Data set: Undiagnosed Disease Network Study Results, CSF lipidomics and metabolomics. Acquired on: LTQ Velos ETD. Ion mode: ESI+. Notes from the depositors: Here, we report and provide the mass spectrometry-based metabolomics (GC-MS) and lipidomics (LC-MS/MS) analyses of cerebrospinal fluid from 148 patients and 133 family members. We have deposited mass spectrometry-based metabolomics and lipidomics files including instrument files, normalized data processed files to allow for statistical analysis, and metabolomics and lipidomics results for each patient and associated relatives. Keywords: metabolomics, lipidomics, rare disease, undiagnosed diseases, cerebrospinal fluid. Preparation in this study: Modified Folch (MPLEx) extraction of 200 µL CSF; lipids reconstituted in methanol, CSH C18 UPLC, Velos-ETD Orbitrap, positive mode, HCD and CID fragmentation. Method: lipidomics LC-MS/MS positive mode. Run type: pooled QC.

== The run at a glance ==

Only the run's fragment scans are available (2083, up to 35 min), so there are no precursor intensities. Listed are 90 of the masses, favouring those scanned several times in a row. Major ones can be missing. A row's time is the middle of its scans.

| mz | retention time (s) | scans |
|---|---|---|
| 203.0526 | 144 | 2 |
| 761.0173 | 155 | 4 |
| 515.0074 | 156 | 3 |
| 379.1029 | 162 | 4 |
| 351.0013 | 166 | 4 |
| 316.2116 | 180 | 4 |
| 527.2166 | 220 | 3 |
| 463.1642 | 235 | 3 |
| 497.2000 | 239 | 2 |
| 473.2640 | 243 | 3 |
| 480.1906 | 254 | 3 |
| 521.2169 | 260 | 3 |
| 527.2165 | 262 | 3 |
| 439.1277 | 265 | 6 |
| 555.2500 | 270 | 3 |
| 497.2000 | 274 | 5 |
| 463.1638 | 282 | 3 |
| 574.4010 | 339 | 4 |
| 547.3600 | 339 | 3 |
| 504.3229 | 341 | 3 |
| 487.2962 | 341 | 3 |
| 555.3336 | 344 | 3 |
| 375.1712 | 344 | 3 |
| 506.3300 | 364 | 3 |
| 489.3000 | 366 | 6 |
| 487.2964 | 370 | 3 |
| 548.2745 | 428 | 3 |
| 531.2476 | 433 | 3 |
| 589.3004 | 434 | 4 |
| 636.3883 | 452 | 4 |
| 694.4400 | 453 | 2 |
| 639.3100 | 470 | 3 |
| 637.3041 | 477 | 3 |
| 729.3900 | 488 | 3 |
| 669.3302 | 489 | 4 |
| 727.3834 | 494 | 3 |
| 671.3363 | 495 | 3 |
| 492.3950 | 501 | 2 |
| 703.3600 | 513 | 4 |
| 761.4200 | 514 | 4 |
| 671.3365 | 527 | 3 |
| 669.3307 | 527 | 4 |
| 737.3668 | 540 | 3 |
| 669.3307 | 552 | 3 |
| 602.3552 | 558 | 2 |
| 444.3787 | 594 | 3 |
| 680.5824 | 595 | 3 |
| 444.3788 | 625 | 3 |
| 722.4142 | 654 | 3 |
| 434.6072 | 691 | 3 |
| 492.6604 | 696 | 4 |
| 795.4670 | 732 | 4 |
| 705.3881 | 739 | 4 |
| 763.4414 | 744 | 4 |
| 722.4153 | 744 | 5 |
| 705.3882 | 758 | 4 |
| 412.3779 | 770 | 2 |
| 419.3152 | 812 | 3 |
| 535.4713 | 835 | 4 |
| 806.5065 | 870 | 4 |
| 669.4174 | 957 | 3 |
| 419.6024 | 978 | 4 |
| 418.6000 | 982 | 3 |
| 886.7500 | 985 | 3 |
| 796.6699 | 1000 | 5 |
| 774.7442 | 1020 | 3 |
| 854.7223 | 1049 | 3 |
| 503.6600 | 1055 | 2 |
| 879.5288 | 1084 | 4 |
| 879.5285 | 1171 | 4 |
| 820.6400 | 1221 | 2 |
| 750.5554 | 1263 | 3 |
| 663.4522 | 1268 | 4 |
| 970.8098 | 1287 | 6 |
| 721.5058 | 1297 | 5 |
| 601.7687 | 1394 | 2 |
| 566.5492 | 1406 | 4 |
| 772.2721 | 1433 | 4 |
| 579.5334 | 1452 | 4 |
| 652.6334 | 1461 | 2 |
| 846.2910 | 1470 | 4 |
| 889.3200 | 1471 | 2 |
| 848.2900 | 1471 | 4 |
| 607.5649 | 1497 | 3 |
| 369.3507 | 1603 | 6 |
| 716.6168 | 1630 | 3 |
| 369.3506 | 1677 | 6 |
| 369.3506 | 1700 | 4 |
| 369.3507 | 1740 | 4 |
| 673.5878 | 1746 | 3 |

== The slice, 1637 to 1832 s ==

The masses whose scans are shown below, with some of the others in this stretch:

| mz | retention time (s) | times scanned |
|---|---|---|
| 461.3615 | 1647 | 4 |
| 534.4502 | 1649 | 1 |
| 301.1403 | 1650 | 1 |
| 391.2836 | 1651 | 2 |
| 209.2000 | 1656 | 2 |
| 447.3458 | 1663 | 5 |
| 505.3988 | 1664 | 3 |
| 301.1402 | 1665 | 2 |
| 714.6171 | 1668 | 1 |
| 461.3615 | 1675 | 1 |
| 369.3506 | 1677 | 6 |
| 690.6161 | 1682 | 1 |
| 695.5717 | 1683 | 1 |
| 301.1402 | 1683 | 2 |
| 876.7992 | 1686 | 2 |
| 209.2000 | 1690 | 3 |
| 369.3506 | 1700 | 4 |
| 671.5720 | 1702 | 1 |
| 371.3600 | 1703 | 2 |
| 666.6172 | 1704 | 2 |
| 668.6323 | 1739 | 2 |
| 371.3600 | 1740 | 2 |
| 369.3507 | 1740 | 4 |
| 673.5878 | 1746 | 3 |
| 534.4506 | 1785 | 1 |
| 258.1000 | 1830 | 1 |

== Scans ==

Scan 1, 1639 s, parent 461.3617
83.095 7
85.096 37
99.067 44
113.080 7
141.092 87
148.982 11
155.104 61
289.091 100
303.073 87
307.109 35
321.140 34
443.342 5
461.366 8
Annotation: Tentative composition C29H49O4+. A better scan would help confirm this. Some main peaks are unassigned, so the spectrum may be mixed.

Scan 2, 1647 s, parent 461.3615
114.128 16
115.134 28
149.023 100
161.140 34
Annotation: Tentative composition C29H49O4+. A better scan would help confirm this.

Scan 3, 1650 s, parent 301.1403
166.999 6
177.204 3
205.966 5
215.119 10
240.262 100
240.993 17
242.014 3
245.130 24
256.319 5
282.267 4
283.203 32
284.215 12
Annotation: Tentative composition C16H22NaO4+. A better scan would help confirm this.

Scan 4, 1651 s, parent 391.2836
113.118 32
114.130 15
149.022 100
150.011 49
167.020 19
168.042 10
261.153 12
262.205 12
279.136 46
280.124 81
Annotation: Tentative composition C24H39O4+. Some main peaks are unassigned, so the spectrum may be mixed.

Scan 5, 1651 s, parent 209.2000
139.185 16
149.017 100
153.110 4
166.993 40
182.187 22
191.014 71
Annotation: Ion formula C13H25N2+; adduct and structure open. A better scan would help confirm this. Some main peaks are unassigned, so the spectrum may be mixed.

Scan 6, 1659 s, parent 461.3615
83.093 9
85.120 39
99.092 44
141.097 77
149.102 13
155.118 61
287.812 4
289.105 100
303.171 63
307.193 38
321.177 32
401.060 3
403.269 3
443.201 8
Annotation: Tentative composition C29H49O4+. A better scan would help confirm this. Some main peaks are unassigned, so the spectrum may be mixed.

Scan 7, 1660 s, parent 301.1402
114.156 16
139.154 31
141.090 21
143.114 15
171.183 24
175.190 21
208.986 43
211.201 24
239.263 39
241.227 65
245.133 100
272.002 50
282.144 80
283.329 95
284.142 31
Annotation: Tentative composition C16H22NaO4+. A better scan would help confirm this.

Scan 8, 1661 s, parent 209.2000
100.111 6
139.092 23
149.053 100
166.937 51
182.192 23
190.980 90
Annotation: Ion formula C13H25N2+; adduct and structure open. A better scan would help confirm this. Some main peaks are unassigned, so the spectrum may be mixed.

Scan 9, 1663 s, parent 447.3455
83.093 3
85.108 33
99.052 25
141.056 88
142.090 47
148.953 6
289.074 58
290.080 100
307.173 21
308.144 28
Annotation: Tentative composition C28H47O4+. A better scan would help confirm this. Some main peaks are unassigned, so the spectrum may be mixed.

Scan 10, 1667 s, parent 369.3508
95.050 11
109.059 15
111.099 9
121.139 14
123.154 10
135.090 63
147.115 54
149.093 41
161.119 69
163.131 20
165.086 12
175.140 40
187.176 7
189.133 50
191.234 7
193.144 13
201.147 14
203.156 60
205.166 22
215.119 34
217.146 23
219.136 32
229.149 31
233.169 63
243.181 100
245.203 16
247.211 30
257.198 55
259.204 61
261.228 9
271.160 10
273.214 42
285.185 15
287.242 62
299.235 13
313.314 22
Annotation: Ion formula C27H45+; adduct and structure open. A better scan would help confirm this. Some main peaks are unassigned, so the spectrum may be mixed.

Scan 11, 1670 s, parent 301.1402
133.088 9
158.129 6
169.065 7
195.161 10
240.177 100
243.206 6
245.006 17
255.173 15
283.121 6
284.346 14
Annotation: Tentative composition C16H22NaO4+. A better scan would help confirm this.

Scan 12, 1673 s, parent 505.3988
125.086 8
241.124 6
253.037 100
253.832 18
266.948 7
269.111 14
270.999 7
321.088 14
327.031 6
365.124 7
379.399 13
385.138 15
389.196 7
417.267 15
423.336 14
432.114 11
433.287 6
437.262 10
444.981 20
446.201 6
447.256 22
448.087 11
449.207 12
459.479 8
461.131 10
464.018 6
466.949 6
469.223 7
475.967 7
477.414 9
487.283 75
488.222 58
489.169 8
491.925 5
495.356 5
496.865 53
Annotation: Tentative composition C30H53N2O4+. A better scan would help confirm this.

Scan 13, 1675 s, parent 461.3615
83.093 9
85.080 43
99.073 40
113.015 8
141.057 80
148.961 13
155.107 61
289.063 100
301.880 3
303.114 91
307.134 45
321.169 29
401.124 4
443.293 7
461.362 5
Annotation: Tentative composition C29H49O4+. This ion alone may not settle the call. Some main peaks are unassigned, so the spectrum may be mixed.

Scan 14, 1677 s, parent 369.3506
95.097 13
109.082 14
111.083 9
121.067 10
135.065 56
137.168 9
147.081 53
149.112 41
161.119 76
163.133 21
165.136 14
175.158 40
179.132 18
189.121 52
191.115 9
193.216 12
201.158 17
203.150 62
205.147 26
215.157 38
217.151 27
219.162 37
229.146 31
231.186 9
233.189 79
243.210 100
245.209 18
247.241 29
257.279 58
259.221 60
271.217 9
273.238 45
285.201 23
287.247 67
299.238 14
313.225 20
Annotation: Tentative composition C27H45+. A better scan would help confirm this. Some main peaks are unassigned, so the spectrum may be mixed.

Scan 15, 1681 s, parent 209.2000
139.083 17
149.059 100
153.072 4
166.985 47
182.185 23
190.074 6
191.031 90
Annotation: Ion formula C13H25N2+; adduct and structure open. A better scan would help confirm this. Some main peaks are unassigned, so the spectrum may be mixed.

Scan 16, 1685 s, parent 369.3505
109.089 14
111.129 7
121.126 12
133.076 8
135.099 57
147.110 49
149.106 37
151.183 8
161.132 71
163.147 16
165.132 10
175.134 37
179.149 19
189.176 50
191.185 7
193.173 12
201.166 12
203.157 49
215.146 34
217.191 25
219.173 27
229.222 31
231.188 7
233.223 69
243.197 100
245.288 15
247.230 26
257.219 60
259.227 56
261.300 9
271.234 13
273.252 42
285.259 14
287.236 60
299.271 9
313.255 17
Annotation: Tentative composition C27H45+. A better scan would help confirm this. Some main peaks are unassigned, so the spectrum may be mixed.

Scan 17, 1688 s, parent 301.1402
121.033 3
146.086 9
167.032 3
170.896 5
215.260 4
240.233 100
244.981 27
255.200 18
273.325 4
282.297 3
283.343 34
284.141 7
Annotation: Ion formula C16H22NaO4+; adduct and structure open. This ion alone may not settle the call.

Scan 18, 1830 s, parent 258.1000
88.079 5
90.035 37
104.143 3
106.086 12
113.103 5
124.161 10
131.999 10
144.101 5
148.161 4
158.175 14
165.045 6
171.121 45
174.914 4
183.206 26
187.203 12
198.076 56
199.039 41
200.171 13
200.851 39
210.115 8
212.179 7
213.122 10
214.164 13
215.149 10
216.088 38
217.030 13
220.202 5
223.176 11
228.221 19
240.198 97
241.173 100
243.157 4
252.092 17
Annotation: Precursor loses C2H2O to 216.088. By mass alone: 106.086 C4H12NO2+.

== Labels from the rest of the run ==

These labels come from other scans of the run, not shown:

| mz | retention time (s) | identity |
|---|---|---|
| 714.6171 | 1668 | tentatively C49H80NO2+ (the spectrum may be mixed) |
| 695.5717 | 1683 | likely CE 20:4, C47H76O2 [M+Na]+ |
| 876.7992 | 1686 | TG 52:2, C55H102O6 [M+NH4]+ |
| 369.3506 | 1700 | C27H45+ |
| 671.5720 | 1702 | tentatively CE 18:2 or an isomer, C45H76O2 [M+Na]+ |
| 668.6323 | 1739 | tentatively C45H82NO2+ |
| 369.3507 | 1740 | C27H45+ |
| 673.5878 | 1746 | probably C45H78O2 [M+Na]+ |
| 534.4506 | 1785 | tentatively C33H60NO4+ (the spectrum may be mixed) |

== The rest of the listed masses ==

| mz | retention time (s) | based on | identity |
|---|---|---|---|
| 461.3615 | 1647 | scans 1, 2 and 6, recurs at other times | tentatively C29H49O4+ (the spectrum may be mixed) (perhaps background, or a peak's tail) |
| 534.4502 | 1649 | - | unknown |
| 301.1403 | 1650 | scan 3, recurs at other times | tentatively C16H22NaO4+ (perhaps background, or a peak's tail) |
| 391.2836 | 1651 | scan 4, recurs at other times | tentatively C24H39O4+ (the spectrum may be mixed) (perhaps background, or a peak's tail) |
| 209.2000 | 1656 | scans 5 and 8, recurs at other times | probably C13H25N2+ (the spectrum may be mixed) (perhaps background, or a peak's tail) |
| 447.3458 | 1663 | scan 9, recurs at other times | tentatively C28H47O4+ (the spectrum may be mixed) (perhaps background, or a peak's tail) |
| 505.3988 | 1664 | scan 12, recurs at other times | tentatively C30H53N2O4+ (perhaps background, or a peak's tail) |
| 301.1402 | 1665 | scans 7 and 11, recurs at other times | tentatively C16H22NaO4+ (perhaps background, or a peak's tail) |
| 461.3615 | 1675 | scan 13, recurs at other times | tentatively C29H49O4+ (the spectrum may be mixed) (perhaps background, or a peak's tail) |
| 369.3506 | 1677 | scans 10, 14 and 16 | probably C27H45+ (the spectrum may be mixed) |
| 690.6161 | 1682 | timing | probably [M+NH4]+ of the molecule that gives 695.5717 (likely CE 20:4) |
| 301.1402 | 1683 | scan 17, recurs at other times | probably C16H22NaO4+ (perhaps background, or a peak's tail) |
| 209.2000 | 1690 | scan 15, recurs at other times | probably C13H25N2+ (the spectrum may be mixed) (perhaps background, or a peak's tail) |
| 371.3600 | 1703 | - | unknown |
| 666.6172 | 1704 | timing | probably [M+NH4]+ of the molecule that gives 671.5720 (tentatively CE 18:2 or an isomer) |
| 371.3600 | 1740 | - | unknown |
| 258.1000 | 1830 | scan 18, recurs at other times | unknown (perhaps background, or a peak's tail) |

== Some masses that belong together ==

- At 1683 s, 2 masses probably come from one molecule, likely CE 20:4 (C47H76O2): 695.5717 [M+Na]+ and 690.6161 [M+NH4]+.
- At 1702 s, 2 masses probably come from one molecule, tentatively CE 18:2 or an isomer (C45H76O2): 671.5720 [M+Na]+ and 666.6172 [M+NH4]+.